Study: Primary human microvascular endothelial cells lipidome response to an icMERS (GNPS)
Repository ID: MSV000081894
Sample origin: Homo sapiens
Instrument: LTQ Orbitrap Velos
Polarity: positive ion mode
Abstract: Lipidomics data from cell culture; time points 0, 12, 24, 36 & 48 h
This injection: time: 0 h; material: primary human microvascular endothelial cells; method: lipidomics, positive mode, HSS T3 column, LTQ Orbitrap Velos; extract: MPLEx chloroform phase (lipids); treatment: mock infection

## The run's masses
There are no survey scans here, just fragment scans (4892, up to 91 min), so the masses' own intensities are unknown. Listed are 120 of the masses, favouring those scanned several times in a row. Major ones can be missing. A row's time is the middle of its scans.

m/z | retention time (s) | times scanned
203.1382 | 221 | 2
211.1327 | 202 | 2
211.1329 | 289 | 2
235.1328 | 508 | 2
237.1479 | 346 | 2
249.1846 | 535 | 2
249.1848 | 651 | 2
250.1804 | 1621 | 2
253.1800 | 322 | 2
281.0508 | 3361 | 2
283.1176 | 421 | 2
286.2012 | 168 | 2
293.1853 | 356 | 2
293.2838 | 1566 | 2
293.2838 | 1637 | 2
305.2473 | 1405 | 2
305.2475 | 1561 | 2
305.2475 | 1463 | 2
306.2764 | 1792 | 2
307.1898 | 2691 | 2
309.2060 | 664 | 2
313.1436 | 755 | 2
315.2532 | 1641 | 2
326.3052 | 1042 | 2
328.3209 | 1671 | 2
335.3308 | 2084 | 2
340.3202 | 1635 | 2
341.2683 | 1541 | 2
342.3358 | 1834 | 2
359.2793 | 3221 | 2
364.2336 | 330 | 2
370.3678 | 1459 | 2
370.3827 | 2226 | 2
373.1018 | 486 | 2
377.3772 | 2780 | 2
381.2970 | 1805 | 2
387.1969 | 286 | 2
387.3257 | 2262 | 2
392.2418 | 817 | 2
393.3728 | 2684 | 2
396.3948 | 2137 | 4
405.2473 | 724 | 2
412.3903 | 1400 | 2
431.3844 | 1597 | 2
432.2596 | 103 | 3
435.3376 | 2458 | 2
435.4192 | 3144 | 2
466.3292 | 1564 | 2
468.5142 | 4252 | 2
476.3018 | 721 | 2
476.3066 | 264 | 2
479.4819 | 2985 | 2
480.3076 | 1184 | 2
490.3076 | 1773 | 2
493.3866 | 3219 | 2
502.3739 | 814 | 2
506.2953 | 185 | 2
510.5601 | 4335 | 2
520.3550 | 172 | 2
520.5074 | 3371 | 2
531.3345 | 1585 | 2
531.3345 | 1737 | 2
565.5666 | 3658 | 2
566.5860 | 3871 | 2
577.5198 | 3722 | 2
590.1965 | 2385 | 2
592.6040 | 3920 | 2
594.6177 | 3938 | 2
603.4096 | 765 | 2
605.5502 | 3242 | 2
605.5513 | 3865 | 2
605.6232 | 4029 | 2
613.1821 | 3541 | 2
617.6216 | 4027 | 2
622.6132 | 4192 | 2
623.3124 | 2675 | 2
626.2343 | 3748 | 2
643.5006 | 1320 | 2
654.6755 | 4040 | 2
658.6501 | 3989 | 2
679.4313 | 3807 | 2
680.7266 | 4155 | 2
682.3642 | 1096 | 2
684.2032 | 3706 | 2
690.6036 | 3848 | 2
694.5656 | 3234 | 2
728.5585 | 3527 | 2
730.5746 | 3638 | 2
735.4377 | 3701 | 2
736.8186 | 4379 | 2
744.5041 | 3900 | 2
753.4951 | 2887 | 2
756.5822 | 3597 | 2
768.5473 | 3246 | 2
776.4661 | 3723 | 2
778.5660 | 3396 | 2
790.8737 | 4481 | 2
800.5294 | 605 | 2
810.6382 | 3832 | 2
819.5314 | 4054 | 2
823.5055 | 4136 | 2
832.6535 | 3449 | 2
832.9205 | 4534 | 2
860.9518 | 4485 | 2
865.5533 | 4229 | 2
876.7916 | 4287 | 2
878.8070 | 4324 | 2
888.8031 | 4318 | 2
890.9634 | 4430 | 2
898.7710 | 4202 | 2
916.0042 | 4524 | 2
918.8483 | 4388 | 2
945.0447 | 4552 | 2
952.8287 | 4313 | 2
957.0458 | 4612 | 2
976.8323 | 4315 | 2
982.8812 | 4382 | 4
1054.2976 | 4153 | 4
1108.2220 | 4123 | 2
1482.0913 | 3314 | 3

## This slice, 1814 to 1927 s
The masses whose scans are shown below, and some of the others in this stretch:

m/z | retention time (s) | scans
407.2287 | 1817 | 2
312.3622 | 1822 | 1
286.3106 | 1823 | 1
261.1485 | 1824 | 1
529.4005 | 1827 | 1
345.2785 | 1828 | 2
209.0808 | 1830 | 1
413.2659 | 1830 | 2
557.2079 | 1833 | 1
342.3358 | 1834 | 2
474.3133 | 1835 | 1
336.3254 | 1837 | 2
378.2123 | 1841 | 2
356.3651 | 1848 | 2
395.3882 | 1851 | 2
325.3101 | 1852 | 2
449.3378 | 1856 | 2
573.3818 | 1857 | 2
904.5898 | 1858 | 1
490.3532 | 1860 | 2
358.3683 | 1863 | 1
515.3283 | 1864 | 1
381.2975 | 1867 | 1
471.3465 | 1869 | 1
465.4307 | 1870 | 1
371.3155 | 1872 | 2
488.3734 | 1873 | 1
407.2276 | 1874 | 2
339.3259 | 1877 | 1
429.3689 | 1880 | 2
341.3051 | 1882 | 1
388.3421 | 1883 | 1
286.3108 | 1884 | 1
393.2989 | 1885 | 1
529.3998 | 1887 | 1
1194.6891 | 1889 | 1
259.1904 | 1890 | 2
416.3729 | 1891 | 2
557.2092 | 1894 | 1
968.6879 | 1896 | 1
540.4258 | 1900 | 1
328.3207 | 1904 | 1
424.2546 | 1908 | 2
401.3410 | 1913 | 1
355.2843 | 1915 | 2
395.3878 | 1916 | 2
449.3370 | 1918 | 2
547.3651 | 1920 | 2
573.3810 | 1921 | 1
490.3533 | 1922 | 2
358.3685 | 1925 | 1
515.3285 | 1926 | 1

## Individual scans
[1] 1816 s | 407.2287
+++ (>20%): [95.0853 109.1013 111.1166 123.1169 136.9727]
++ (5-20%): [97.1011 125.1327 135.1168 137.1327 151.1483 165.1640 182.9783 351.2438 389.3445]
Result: C20H39O4S2+; most likely C20H38O4S2 as [M+H]+. No structure assigned.
Peaks: 95.0853 C7H11+ | 97.1011 C7H13+ | 109.1013 C8H13+ | 111.1166 C8H15+ | 123.1169 C9H15+ | 125.1327 C9H17+ | 135.1168 C10H15+ | 136.9727 C3H5O2S2+ | 137.1327 C10H17+ | 151.1483 C11H19+ | 165.1640 C12H21+ | 182.9783 C4H7O4S2+

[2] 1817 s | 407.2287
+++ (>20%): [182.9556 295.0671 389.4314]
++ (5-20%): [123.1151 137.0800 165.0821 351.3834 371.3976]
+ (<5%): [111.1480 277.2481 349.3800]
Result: Tentative composition C20H39O4S2+. A better scan would help confirm this. Much of the strong signal is not assigned to this ion.

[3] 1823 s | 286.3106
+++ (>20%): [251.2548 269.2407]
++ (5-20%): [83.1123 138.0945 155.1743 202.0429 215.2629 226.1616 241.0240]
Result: Tentative composition C18H40NO+.

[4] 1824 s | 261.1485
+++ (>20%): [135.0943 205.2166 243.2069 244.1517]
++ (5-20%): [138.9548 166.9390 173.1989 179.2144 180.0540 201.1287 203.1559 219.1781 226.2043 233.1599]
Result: Tentative composition C16H21O3+. A better scan would help confirm this. Much of the strong signal is not assigned to this ion.

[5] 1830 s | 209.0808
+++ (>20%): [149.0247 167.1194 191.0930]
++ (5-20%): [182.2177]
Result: Composition C11H13O4+; not identified further. A better scan would help confirm this. Much of the strong signal is not assigned to this ion.

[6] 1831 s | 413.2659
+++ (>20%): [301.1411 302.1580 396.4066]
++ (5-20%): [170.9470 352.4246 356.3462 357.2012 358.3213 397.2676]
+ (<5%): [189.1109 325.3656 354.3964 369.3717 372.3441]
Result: Tentative composition C24H38NaO4+.

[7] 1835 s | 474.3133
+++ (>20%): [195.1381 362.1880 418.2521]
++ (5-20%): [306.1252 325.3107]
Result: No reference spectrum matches. Ranked ion formulas (unconfirmed): C28H45NO3P+, score 0.22. Mass differences fit C4H8 to 418.2521.

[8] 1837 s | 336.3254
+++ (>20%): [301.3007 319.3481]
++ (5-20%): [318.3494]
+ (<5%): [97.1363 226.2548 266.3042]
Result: Composition C22H42NO+; not identified further. A better scan would help confirm this. Much of the strong signal is not assigned to this ion.

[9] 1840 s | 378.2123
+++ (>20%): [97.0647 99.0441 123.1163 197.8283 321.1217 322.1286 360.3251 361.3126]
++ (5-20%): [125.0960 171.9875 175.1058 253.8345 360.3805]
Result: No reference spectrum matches. No confident formula. Low-mass fragments fit 125.0960 C8H13O+, 123.1163 C9H15+, 99.0441 C5H7O2+, 97.0647 C6H9O+.

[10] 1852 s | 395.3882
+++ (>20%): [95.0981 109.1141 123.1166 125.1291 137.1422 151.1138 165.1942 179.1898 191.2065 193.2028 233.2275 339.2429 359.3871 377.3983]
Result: Composition C26H51O2+; not identified further. A better scan would help confirm this. Much of the strong signal is not assigned to this ion.

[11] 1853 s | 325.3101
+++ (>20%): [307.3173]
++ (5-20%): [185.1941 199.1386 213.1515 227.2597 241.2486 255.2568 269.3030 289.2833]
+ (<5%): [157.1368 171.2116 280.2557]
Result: Composition C21H41O2+; not identified further. A better scan would help confirm this. Much of the strong signal is not assigned to this ion.

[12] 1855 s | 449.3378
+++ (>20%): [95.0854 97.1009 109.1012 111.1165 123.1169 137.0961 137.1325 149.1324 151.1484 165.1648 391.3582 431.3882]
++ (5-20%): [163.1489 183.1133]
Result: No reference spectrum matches. No confident formula. Low-mass fragments fit 163.1489 C12H19+, 151.1484 C11H19+, 149.1324 C11H17+, 137.1325 C10H17+, 137.0961 C9H13O+, 123.1169 C9H15+, 111.1165 C8H15+, 109.1012 C8H13+, 97.1009 C7H13+, 95.0854 C7H11+.

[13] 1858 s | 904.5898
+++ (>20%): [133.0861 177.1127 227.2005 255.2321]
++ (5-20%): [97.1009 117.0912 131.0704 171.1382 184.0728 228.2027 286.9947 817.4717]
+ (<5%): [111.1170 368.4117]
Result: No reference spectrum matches. No confident formula. Low-mass fragments fit 171.1382 C10H19O2+, 133.0861 C6H13O3+, 131.0704 C6H11O3+, 117.0912 C6H13O2+, 97.1009 C7H13+. Often a marker: 133.0861 (polyethylene glycol unit); isomers are possible.

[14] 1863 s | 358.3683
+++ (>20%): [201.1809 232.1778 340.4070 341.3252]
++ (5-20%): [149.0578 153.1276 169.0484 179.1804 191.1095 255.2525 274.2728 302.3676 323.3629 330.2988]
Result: Tentative composition C22H48NO2+.

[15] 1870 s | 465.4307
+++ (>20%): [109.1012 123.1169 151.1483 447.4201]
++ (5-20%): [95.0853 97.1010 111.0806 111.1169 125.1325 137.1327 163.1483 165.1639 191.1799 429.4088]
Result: C30H57O3+; most likely C30H56O3 as [M+H]+. No structure assigned.
Peaks: 95.0853 C7H11+ | 97.1010 C7H13+ | 109.1012 C8H13+ | 111.0806 C7H11O+ | 111.1169 C8H15+ | 123.1169 C9H15+ | 125.1325 C9H17+ | 137.1327 C10H17+ | 151.1483 C11H19+ | 163.1483 C12H19+ | 165.1639 C12H21+ | 191.1799 C14H23+ | 429.4088 C30H53O+ (loss of 2 H2O) | 447.4201 C30H55O2+ (loss of H2O)

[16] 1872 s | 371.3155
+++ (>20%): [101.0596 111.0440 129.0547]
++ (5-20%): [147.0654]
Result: Tentatively Di(2-ethylhexyl) adipate, CCCCC(CC)COC(=O)CCCCC(=O)OCC(CC)CCCC (C22H42O4, [M+H]+).
Chance of each structure for C22H42O4 [M+H]+: 0.57 Di(2-ethylhexyl) adipate, CCCCC(CC)COC(=O)CCCCC(=O)OCC(CC)CCCC | 0.07 Dioctyl adipate, CCCCCCCCOC(=O)CCCCC(=O)OCCCCCCCC | 0.36 not listed
Peaks: 101.0596 C5H9O2+ | 111.0440 C6H7O2+ | 129.0547 C6H9O3+ | 147.0654 C6H11O4+

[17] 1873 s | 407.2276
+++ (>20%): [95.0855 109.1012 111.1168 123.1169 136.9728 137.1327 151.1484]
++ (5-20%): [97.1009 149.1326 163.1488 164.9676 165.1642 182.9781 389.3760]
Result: C20H39O4S2+; most likely C20H38O4S2 as [M+H]+. No structure assigned.
Peaks: 95.0855 C7H11+ | 97.1009 C7H13+ | 109.1012 C8H13+ | 111.1168 C8H15+ | 123.1169 C9H15+ | 136.9728 C3H5O2S2+ | 137.1327 C10H17+ | 149.1326 C11H17+ | 151.1484 C11H19+ | 163.1488 C12H19+ | 164.9676 C4H5O3S2+ | 165.1642 C12H21+ | 182.9781 C4H7O4S2+

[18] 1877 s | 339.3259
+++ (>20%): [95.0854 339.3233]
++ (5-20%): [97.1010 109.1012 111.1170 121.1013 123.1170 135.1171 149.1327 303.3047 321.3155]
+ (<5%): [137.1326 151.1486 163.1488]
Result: Level 3: C22H42O2 | [M+H]+ | FA 22:1 or isomer. The chain is known only by its carbons and double bonds.
Peaks: 95.0854 C7H11+ | 97.1010 C7H13+ | 109.1012 C8H13+ | 111.1170 C8H15+ | 121.1013 C9H13+ | 123.1170 C9H15+ | 135.1171 C10H15+ | 137.1326 C10H17+ | 149.1327 C11H17+ | 151.1486 C11H19+ | 163.1488 C12H19+ | 303.3047 C22H39+ (loss of 2 H2O) | 321.3155 C22H41O+ (loss of H2O) | 339.3233 C22H43O2+ precursor

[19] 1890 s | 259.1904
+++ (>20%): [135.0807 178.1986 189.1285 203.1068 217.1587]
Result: Tentative composition C14H27O4+.

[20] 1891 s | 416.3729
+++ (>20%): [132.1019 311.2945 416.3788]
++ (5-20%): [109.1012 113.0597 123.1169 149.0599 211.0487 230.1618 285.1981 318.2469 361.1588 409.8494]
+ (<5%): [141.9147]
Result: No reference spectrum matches. Ranked ion formulas (unconfirmed): C24H50NO4+, score 0.69. If C24H50NO4+: fragment formulas: 311.2945 C20H39O2+, 123.1169 C9H15+, 113.0597 C6H9O2+, 109.1012 C8H13+.

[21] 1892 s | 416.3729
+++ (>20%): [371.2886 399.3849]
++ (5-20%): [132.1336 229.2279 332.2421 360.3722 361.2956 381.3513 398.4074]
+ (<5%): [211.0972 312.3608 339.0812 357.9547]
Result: Composition C24H50NO4+; not identified further. A better scan would help confirm this. Much of the strong signal is not assigned to this ion.

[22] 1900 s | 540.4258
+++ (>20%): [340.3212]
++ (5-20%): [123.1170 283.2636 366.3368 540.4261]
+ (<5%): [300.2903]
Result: Composition C31H58NO6+; not identified further.
Peaks: 123.1170 C9H15+ | 283.2636 C18H35O2+ | 340.3212 C21H42NO2+ | 366.3368 C23H44NO2+ | 540.4261 C31H58NO6+ precursor

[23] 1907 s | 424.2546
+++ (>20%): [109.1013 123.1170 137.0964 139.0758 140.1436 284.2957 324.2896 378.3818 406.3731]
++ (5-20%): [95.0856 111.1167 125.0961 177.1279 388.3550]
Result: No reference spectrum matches. No confident formula. Low-mass fragments fit 140.1436 C9H18N+, 139.0758 C8H11O2+, 137.0964 C9H13O+, 125.0961 C8H13O+, 123.1170 C9H15+, 111.1167 C8H15+, 109.1013 C8H13+, 95.0856 C7H11+.

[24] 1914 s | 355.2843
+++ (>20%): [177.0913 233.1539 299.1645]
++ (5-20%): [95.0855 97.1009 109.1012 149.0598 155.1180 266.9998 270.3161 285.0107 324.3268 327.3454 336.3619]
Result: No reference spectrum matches. No confident formula. Low-mass fragments fit 155.1180 C8H15N2O+, 109.1012 C8H13+, 97.1009 C7H13+, 95.0855 C7H11+.

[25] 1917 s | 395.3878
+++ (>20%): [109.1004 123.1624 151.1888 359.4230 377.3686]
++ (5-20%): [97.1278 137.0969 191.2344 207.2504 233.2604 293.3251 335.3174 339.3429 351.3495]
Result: Composition C26H51O2+; not identified further. A better scan would help confirm this. Much of the strong signal is not assigned to this ion.

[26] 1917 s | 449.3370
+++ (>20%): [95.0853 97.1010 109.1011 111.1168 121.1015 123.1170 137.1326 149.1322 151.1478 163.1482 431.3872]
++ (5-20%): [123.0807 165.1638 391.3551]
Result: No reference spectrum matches. No confident formula. Low-mass fragments fit 165.1638 C12H21+, 163.1482 C12H19+, 151.1478 C11H19+, 149.1322 C11H17+, 137.1326 C10H17+, 123.1170 C9H15+, 123.0807 C8H11O+, 121.1015 C9H13+, 111.1168 C8H15+, 109.1011 C8H13+, 97.1010 C7H13+, 95.0853 C7H11+.

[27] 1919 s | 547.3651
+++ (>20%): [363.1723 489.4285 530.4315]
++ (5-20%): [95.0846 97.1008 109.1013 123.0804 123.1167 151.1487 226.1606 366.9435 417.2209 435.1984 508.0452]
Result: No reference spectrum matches. No confident formula. Low-mass fragments fit 151.1487 C11H19+, 123.1167 C9H15+, 123.0804 C8H11O+, 109.1013 C8H13+, 97.1008 C7H13+.

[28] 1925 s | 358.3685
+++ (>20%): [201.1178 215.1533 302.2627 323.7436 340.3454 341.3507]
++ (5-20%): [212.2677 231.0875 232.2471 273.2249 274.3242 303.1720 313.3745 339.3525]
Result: Tentative composition C22H48NO2+. Much of the strong signal is not assigned to this ion.

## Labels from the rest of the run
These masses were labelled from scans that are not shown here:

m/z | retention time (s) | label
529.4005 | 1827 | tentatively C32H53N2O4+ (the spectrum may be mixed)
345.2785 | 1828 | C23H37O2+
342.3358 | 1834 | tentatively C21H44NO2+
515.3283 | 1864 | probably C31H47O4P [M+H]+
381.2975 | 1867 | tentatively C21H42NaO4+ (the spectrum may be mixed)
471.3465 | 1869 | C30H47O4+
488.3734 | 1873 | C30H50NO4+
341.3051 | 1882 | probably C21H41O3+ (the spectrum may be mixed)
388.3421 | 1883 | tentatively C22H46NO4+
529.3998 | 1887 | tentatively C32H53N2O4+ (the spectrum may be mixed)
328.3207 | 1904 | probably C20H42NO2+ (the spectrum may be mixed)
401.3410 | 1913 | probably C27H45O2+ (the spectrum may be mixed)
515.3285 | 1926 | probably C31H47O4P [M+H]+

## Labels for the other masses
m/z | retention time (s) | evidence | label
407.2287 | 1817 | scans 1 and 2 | probably C20H38O4S2 [M+H]+
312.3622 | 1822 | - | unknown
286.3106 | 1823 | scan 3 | tentatively C18H40NO+
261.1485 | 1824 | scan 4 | tentatively C16H21O3+ (the spectrum may be mixed)
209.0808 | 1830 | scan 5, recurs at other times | probably C11H13O4+ (the spectrum may be mixed) (perhaps background, or a peak's tail)
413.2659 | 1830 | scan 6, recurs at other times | tentatively C24H38NaO4+ (perhaps background, or a peak's tail)
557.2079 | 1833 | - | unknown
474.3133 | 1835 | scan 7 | unknown
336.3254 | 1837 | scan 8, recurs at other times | probably C22H42NO+ (the spectrum may be mixed) (perhaps background, or a peak's tail)
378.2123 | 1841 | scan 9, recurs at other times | unknown (perhaps background, or a peak's tail)
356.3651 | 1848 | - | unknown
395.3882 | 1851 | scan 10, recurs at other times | probably C26H51O2+ (the spectrum may be mixed) (perhaps background, or a peak's tail)
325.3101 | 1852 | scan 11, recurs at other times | probably C21H41O2+ (the spectrum may be mixed) (perhaps background, or a peak's tail)
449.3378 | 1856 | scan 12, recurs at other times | unknown (perhaps background, or a peak's tail)
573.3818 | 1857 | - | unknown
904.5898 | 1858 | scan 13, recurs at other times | unknown (perhaps background, or a peak's tail)
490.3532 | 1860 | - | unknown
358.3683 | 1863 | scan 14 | tentatively C22H48NO2+
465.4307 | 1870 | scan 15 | probably C30H56O3 [M+H]+
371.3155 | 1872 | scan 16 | tentatively Di(2-ethylhexyl) adipate, C22H42O4 [M+H]+, usually a lab contaminant
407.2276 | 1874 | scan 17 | probably C20H38O4S2 [M+H]+
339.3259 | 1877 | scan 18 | tentatively FA 22:1 or an isomer, C22H42O2 [M+H]+
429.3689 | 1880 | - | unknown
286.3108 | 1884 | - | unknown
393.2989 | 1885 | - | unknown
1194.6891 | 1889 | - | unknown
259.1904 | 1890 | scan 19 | tentatively C14H27O4+
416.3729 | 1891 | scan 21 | probably C24H50NO4+ (the spectrum may be mixed)
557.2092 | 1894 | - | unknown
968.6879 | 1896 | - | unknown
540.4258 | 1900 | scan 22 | C31H58NO6+
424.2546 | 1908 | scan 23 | unknown
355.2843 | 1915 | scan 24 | unknown
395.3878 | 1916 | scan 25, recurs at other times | probably C26H51O2+ (the spectrum may be mixed) (perhaps background, or a peak's tail)
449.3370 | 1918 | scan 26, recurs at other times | unknown (perhaps background, or a peak's tail)
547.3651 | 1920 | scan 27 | unknown
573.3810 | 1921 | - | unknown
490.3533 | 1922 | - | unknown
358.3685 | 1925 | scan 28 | tentatively C22H48NO2+ (the spectrum may be mixed)